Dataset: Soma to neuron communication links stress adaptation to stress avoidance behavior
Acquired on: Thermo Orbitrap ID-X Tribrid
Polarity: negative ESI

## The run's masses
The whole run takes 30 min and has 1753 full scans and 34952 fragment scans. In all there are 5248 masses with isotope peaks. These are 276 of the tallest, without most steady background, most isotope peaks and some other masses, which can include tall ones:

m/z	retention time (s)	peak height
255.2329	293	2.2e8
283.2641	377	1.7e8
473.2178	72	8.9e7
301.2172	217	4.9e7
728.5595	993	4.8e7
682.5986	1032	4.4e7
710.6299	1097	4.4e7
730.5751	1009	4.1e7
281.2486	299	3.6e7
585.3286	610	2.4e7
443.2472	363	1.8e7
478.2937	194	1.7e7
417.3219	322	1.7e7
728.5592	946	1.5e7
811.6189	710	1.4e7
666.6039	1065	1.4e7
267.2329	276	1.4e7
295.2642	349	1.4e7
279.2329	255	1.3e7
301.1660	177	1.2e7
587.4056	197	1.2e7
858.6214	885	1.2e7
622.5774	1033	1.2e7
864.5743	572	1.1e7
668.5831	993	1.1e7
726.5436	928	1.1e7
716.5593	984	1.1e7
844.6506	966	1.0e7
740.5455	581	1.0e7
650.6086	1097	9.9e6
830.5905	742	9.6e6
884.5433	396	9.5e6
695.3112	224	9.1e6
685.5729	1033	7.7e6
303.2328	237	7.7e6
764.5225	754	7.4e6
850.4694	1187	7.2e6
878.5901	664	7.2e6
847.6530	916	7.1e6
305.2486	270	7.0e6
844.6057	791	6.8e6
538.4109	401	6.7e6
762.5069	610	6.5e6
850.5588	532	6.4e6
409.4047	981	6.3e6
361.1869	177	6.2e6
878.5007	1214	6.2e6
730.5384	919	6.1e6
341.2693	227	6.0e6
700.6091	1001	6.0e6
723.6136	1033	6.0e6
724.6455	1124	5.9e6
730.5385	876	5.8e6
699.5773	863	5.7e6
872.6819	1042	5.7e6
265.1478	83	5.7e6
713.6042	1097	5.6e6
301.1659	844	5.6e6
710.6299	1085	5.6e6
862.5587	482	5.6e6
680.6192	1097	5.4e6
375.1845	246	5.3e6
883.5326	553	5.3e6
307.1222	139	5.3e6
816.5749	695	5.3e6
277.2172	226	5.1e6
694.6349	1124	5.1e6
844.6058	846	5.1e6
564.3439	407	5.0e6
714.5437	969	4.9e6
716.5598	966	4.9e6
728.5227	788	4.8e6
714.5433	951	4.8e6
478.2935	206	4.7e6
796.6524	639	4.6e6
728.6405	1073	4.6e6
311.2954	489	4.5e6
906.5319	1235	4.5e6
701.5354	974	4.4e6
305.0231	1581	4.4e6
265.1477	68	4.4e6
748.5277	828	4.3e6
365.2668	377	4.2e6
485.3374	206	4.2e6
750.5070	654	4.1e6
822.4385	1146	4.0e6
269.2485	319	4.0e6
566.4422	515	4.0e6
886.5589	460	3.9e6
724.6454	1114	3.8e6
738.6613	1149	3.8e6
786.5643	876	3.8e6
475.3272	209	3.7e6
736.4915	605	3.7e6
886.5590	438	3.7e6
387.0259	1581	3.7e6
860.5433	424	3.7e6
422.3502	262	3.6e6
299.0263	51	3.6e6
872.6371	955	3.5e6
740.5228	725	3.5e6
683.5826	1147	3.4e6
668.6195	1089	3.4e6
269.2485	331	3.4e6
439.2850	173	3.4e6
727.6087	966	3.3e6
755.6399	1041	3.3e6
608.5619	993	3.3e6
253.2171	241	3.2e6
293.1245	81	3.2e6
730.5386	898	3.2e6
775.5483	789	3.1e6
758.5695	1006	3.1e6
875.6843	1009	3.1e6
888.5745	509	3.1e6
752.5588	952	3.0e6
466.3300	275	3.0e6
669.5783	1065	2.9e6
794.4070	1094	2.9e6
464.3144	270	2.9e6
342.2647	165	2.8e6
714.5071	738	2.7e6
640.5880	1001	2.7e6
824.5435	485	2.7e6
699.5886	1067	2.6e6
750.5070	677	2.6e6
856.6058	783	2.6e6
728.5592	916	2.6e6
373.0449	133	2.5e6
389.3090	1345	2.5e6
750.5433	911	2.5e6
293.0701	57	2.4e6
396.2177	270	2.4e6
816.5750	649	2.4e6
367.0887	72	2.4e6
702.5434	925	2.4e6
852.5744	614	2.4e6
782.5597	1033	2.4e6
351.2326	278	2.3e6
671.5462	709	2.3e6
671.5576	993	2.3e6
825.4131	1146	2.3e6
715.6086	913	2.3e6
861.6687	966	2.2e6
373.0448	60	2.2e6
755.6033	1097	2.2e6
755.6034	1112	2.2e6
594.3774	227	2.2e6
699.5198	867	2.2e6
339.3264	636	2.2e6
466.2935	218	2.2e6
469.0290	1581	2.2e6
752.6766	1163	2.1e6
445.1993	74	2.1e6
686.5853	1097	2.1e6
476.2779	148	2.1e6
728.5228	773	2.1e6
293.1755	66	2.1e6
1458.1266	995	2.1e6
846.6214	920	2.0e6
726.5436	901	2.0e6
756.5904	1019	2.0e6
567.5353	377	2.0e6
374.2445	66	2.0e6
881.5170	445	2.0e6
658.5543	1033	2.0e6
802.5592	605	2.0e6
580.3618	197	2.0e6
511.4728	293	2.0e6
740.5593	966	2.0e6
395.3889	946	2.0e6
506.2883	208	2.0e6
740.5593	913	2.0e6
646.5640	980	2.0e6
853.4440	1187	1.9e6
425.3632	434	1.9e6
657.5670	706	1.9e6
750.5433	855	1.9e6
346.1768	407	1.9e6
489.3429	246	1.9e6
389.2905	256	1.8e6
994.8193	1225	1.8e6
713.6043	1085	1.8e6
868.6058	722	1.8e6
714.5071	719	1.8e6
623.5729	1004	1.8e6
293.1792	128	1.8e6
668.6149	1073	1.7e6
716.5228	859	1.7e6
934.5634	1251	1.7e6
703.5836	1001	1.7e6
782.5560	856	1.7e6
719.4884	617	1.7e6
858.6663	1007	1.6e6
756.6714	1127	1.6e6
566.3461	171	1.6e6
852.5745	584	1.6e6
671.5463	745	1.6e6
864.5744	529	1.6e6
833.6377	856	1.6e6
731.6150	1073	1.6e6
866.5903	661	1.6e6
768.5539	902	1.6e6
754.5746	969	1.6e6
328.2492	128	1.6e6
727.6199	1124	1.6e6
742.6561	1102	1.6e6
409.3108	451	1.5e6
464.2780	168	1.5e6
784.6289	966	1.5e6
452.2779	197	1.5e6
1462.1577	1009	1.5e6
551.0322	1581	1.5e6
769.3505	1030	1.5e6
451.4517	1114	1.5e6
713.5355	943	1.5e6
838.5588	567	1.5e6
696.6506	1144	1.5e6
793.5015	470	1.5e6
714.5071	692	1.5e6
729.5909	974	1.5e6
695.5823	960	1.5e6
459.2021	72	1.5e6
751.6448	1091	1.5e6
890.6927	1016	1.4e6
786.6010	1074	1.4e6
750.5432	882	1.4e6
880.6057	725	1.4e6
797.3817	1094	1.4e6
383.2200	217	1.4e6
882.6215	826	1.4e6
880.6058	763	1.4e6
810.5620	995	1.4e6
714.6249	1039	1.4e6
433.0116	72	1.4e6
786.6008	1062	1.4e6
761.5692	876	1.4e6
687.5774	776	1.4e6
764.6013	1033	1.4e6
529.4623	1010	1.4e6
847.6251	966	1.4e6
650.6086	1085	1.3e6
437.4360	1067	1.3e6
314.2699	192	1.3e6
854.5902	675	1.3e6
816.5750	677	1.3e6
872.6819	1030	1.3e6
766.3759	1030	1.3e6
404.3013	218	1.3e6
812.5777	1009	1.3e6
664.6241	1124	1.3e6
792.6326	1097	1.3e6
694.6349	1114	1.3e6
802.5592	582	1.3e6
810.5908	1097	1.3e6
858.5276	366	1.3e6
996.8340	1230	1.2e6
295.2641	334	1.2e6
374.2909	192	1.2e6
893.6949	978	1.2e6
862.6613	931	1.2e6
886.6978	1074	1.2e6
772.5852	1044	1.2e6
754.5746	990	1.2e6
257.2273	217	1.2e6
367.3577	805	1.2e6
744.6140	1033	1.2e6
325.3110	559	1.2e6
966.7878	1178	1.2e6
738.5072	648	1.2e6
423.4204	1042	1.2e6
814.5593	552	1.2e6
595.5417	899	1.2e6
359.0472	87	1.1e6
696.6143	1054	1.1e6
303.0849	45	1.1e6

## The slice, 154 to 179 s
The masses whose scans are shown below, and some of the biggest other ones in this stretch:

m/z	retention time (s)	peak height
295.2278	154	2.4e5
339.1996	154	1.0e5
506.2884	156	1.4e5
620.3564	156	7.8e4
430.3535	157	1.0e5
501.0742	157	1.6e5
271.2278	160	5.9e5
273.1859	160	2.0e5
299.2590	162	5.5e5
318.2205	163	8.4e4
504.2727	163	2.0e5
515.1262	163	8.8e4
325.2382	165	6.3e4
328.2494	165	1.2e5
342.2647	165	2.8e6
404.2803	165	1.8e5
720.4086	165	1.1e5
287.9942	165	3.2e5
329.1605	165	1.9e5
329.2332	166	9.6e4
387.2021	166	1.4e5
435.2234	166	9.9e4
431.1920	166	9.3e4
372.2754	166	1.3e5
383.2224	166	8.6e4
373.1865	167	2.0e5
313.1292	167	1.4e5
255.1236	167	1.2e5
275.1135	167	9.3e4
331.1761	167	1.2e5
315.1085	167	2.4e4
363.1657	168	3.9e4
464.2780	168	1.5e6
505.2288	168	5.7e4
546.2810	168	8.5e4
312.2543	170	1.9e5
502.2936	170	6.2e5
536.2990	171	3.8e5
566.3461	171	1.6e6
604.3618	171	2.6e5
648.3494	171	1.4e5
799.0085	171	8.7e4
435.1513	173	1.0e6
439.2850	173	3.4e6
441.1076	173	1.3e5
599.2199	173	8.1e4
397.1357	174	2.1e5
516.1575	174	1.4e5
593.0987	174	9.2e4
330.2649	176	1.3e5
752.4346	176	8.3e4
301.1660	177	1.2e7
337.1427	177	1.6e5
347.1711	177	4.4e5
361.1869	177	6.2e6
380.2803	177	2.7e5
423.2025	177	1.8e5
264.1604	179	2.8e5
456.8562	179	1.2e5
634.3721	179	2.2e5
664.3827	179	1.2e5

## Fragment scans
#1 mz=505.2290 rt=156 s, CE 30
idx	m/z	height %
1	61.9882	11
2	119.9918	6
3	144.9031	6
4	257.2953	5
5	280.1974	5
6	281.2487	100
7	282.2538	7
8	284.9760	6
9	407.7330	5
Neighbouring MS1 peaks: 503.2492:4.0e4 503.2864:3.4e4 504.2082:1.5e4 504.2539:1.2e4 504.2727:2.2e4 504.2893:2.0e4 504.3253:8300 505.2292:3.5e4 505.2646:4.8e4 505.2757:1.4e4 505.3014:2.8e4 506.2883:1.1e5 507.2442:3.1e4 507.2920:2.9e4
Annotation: Ranked ion formulas (unconfirmed): C27H38ClN2O3S-, score 0.12. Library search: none. The spectrum may be mixed.

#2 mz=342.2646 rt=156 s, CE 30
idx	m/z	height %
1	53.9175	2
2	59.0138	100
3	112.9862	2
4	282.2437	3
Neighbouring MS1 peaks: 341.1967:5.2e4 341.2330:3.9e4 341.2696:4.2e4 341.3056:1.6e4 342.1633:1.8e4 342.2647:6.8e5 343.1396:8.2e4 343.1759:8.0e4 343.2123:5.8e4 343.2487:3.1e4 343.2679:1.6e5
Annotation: Best ion formula, uncertain: C19H36NO4-. Estimated probability 0.76.
Fragment ions: m/z 59.0138 C2H3O2-

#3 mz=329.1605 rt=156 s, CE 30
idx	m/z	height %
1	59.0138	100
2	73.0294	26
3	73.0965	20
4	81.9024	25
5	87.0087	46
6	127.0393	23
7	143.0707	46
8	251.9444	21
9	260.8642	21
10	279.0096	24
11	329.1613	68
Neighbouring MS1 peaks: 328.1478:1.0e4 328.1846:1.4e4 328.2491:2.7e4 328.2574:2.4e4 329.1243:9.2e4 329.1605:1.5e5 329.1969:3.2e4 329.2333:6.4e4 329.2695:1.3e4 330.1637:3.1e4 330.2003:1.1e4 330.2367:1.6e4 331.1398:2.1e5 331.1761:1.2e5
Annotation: Best ion formula, uncertain: C16H25O7-. A better scan would help confirm this. Estimated probability 0.82. The spectrum may be mixed.
Fragment ions: m/z 59.0138 C2H3O2- | m/z 73.0294 C3H5O2- | m/z 87.0087 C3H3O3- | m/z 127.0393 C6H7O3- | m/z 143.0707 C7H11O3- | m/z 329.1613 C16H25O7- (precursor)

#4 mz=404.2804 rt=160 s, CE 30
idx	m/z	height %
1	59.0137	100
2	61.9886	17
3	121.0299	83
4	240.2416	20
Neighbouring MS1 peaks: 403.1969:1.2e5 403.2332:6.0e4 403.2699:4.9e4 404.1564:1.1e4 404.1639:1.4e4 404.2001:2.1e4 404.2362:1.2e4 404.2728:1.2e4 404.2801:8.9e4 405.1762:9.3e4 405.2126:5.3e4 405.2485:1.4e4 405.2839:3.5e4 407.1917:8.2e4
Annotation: Best ion formula, uncertain: C24H38NO4-. Estimated probability 0.66.
Fragment ions: m/z 59.0137 C2H3O2- | m/z 121.0299 C7H5O2-

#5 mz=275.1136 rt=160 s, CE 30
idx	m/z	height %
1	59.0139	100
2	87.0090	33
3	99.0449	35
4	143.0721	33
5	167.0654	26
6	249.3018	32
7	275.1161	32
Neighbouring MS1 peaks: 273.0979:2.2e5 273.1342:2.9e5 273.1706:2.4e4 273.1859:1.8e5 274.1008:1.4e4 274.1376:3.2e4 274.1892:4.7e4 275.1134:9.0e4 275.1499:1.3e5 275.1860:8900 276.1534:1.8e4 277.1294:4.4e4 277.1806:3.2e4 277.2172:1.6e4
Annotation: Best ion formula, uncertain: C12H19O7-. Estimated probability 0.57. The spectrum may be mixed.
Fragment ions: m/z 59.0139 C2H3O2- | m/z 87.0090 C3H3O3- | m/z 99.0449 C5H7O2- | m/z 143.0721 C7H11O3- | m/z 275.1161 C12H19O7- (precursor)

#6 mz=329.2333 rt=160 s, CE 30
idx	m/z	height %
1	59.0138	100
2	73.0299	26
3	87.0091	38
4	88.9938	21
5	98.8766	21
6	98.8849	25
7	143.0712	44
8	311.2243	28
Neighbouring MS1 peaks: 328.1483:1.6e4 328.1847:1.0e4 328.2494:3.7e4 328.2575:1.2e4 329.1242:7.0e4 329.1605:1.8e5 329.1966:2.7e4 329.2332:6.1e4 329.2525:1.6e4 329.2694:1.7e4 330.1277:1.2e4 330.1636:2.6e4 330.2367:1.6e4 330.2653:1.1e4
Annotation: Best ion formula, uncertain: C18H33O5-. Estimated probability 0.57. The spectrum may be mixed.
Fragment ions: m/z 59.0138 C2H3O2- | m/z 73.0299 C3H5O2- | m/z 87.0091 C3H3O3- | m/z 143.0712 C7H11O3-

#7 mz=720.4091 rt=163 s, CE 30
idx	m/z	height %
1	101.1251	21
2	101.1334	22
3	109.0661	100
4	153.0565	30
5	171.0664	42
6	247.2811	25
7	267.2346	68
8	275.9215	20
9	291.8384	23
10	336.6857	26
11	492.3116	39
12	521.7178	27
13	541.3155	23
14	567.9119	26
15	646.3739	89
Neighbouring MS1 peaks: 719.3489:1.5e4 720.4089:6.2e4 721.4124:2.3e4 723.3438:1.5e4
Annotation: The ion is C35H63NO12P-. Estimated probability 0.95. Likely class: Glycerophospholipids.
Fragment ions: m/z 101.1334 C7H17- | m/z 109.0661 C7H9O- | m/z 153.0565 C8H9O3- | m/z 171.0664 C8H11O4- | m/z 646.3739 C32H57NO10P-

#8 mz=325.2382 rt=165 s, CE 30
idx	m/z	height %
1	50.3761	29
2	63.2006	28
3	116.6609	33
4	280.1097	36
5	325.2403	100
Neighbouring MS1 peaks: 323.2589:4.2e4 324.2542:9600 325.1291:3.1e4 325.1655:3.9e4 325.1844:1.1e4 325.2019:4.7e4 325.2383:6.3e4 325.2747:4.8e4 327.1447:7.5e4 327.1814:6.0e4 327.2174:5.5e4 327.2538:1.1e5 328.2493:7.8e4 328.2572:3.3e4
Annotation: Best ion formula, uncertain: C19H33O4-. A better scan would help confirm this. The spectrum may be mixed.

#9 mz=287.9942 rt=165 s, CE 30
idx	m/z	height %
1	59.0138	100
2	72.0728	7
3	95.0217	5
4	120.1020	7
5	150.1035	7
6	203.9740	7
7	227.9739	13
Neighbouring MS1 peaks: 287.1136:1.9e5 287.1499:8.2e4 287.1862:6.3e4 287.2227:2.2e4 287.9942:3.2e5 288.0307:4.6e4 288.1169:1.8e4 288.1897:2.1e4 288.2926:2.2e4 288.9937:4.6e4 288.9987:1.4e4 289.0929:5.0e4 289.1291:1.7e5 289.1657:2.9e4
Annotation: Mass differences fit C2H4O2 to 227.9739. Ranked ion formulas (unconfirmed): C6H11NO8PS-, score 0.10. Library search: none.

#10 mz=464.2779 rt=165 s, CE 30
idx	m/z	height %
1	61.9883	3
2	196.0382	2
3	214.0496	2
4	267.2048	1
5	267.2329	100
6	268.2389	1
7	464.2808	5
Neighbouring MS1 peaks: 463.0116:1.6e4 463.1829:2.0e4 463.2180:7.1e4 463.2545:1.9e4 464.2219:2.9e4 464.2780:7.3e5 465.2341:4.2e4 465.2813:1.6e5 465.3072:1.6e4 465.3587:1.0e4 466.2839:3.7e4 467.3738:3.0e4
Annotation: lysophosphatidylethanolamine; LPE 17:1; C22H44NO7P; [M-H]-.
Fragment ions: m/z 267.2329 C17H31O2- | m/z 464.2808 C22H43NO7P- (precursor)

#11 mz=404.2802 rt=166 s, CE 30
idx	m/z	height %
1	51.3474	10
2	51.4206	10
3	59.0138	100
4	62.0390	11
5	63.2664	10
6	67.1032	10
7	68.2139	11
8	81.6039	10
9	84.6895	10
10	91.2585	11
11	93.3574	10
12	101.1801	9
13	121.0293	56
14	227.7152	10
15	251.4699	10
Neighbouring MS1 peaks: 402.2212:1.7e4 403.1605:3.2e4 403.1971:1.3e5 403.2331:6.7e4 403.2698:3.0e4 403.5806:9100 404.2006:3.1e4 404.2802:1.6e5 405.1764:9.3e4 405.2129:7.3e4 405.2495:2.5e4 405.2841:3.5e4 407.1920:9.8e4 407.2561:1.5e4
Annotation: C24H38NO4-; most likely C24H39NO4 as [M-H]-. No structure assigned. Estimated probability 0.73.
Fragment ions: m/z 59.0138 C2H3O2- | m/z 121.0293 C7H5O2-

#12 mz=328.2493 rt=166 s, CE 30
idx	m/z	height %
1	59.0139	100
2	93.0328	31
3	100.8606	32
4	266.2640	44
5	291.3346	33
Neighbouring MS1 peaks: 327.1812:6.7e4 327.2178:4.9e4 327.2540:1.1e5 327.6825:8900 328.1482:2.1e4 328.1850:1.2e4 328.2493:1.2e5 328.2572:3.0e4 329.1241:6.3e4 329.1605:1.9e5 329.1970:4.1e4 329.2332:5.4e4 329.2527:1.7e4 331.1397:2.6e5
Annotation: Appears at about the same time as scan 2, and the two masses fit one molecule, C17H33NO2, as [M+CH3COO]- there and [M+HCOO]- here. That would make the ion C18H34NO4-.

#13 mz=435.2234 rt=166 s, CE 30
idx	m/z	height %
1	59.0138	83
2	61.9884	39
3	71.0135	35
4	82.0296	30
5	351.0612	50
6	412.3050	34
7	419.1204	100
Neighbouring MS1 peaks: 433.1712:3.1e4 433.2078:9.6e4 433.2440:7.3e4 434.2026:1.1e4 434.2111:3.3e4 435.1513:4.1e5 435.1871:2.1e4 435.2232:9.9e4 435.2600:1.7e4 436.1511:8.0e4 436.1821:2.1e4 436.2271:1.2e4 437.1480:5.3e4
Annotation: Best ion formula, uncertain: C20H35O10-. A better scan would help confirm this. The spectrum may be mixed.

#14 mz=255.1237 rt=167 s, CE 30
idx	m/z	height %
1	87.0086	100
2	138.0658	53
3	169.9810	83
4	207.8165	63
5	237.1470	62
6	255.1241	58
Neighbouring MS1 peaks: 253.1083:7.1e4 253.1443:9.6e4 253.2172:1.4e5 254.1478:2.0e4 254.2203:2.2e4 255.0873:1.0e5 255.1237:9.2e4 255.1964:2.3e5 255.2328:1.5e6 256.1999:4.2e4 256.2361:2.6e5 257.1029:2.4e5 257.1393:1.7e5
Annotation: Best ion formula, uncertain: C13H19O5-. A better scan would help confirm this. The spectrum may be mixed.

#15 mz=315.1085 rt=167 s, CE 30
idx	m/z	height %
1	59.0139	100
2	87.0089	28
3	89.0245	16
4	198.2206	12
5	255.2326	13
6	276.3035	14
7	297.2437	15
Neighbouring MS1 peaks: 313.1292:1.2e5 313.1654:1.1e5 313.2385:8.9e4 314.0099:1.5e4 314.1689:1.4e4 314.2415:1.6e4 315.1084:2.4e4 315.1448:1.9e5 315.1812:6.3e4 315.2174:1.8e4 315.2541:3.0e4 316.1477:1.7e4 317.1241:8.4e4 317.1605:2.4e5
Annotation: Ranked ion formulas (unconfirmed): C14H19O8-, score 0.61. Assuming C14H19O8-: assigned ions: 89.0245 C3H5O3-, 87.0089 C3H3O3-, 59.0139 C2H3O2-. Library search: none. The spectrum may be mixed.

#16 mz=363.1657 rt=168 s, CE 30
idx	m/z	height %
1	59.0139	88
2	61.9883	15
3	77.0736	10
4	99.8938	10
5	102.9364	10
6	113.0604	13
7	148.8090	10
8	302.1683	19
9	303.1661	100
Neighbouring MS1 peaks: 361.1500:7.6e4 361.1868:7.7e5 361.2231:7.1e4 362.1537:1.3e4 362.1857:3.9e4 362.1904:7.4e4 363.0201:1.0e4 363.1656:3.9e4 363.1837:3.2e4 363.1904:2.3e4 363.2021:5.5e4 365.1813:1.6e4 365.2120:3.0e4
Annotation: Best ion formula, uncertain: C16H27O9-. A better scan would help confirm this. The spectrum may be mixed.

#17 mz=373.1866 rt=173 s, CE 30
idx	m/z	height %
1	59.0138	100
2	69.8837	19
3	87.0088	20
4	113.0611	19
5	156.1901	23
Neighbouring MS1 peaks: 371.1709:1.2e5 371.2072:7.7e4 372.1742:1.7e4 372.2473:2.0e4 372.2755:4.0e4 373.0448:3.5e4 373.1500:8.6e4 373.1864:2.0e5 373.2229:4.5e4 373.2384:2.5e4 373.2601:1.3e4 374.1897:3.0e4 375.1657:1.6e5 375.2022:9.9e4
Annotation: Best ion formula, uncertain: C18H29O8-. Estimated probability 0.89. The spectrum may be mixed.
Fragment ions: m/z 59.0138 C2H3O2- | m/z 87.0088 C3H3O3- | m/z 113.0611 C6H9O2-

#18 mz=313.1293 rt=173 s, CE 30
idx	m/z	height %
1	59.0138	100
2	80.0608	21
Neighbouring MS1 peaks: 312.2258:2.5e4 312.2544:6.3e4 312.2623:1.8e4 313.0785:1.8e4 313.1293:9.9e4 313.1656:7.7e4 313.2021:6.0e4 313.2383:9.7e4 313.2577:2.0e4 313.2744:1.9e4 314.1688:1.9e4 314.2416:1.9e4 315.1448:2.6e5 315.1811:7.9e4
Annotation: Best ion formula, uncertain: C15H21O7-. A better scan would help confirm this. Estimated probability 0.86. The spectrum may be mixed.
Fragment ions: m/z 59.0138 C2H3O2-

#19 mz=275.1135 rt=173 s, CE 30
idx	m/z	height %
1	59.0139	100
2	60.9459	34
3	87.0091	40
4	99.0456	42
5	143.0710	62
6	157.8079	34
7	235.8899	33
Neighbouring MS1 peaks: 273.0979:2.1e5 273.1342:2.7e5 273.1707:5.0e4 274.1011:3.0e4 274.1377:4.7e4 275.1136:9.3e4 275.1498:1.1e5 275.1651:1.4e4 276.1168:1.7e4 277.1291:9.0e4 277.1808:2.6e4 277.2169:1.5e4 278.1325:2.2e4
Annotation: Best ion formula, uncertain: C12H19O7-. A better scan would help confirm this. Estimated probability 0.87. The spectrum may be mixed.
Fragment ions: m/z 59.0139 C2H3O2- | m/z 87.0091 C3H3O3- | m/z 99.0456 C5H7O2- | m/z 143.0710 C7H11O3-

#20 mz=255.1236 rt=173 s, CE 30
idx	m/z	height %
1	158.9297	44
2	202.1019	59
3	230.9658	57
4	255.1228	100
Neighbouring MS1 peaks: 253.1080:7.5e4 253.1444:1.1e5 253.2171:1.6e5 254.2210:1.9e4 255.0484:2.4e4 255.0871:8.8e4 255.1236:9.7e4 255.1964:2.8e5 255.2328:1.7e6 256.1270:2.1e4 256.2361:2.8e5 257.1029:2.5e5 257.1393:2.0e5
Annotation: Best ion formula, uncertain: C13H19O5-. A better scan would help confirm this. The spectrum may be mixed.

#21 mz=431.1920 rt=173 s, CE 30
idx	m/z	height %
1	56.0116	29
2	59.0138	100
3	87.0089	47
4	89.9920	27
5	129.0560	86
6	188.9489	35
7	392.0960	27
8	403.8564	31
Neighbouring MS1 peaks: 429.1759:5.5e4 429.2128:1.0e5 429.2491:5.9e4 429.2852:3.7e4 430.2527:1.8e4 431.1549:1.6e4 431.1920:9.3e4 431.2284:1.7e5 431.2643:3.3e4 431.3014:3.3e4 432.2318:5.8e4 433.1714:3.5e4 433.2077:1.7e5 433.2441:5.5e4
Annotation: Best ion formula, uncertain: C20H31O10-. A better scan would help confirm this. Estimated probability 0.76. The spectrum may be mixed.
Fragment ions: m/z 59.0138 C2H3O2- | m/z 87.0089 C3H3O3- | m/z 129.0560 C6H9O3-

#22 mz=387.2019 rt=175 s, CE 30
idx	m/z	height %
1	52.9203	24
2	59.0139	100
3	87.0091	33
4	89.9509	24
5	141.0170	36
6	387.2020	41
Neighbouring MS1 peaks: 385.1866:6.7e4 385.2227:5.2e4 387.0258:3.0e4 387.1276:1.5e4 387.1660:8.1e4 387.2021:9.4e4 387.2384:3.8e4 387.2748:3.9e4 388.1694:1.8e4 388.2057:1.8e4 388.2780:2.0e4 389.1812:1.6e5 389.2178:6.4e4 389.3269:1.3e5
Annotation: The ion is C19H31O8-. Estimated probability 0.93.
Fragment ions: m/z 59.0139 C2H3O2- | m/z 87.0091 C3H3O3- | m/z 387.2020 C19H31O8- (precursor)

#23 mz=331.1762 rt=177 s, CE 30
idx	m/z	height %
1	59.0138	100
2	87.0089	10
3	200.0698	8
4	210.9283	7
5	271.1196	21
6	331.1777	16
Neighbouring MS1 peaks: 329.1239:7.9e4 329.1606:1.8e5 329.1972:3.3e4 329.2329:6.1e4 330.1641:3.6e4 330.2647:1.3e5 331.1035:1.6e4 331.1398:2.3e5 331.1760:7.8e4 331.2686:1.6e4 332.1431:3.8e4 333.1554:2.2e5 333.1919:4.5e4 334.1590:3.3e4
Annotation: The ion is C16H27O7-. Estimated probability 0.98.
Fragment ions: m/z 59.0138 C2H3O2- | m/z 87.0089 C3H3O3- | m/z 271.1196 C13H19O6- | m/z 331.1777 C16H27O7- (precursor)

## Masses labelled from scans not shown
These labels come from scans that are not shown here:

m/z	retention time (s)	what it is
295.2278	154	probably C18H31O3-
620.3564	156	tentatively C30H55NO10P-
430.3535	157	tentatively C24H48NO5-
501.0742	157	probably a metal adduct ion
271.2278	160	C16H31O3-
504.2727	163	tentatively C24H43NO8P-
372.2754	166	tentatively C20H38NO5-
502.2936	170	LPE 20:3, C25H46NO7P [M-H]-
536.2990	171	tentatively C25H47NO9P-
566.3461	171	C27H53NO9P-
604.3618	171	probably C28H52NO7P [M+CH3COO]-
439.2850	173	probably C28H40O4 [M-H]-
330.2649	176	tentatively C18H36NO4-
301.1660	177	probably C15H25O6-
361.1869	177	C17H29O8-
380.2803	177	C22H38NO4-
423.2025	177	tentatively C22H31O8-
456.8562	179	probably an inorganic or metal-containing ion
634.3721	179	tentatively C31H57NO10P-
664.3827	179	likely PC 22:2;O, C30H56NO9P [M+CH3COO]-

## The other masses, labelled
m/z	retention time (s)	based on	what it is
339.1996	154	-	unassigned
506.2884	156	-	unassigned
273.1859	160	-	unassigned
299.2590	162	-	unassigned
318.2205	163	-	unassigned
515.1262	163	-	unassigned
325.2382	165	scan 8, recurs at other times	tentatively C19H33O4- (the spectrum may be mixed) (perhaps background, or a peak's tail)
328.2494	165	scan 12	tentatively C18H34NO4-
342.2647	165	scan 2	tentatively C19H36NO4-
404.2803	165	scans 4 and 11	probably C24H39NO4 [M-H]-
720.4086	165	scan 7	C35H63NO12P-
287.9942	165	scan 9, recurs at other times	unassigned (perhaps background, or a peak's tail)
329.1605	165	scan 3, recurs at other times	tentatively C16H25O7- (the spectrum may be mixed) (perhaps background, or a peak's tail)
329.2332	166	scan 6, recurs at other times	tentatively C18H33O5- (the spectrum may be mixed) (perhaps background, or a peak's tail)
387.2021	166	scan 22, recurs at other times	C19H31O8- (perhaps background, or a peak's tail)
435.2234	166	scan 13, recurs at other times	tentatively C20H35O10- (the spectrum may be mixed) (perhaps background, or a peak's tail)
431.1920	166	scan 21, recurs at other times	tentatively C20H31O10- (the spectrum may be mixed) (perhaps background, or a peak's tail)
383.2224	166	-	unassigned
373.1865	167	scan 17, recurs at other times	tentatively C18H29O8- (the spectrum may be mixed) (perhaps background, or a peak's tail)
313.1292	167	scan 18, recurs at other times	tentatively C15H21O7- (the spectrum may be mixed) (perhaps background, or a peak's tail)
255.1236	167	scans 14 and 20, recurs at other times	tentatively C13H19O5- (the spectrum may be mixed) (perhaps background, or a peak's tail)
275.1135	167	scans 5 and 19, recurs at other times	tentatively C12H19O7- (the spectrum may be mixed) (perhaps background, or a peak's tail)
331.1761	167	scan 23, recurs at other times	C16H27O7- (perhaps background, or a peak's tail)
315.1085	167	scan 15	unassigned
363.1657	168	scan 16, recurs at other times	tentatively C16H27O9- (the spectrum may be mixed) (perhaps background, or a peak's tail)
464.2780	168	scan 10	LPE 17:1, C22H44NO7P [M-H]-
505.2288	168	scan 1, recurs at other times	unassigned (perhaps background, or a peak's tail)
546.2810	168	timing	probably [M-H+CH3COONa]- of the molecule that gives 464.2780 (LPE 17:1)
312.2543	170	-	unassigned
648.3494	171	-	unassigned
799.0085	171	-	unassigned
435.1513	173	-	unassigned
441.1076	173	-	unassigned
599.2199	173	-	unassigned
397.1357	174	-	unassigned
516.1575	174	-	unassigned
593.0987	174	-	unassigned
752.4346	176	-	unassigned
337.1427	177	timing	probably [M+Cl]- of the molecule that gives 301.1660 (C15H26O6)
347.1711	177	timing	probably [M+HCOO]- of the molecule that gives 301.1660 (C15H26O6)
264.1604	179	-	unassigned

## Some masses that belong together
- At 168 s, 2 masses probably come from one molecule, LPE 17:1 (C22H44NO7P): 464.2780 [M-H]- and 546.2810 [M-H+CH3COONa]-.
- At 177 s, 3 masses probably come from one molecule, C15H26O6: 301.1660 [M-H]-, 347.1711 [M+HCOO]- and 337.1427 [M+Cl]-.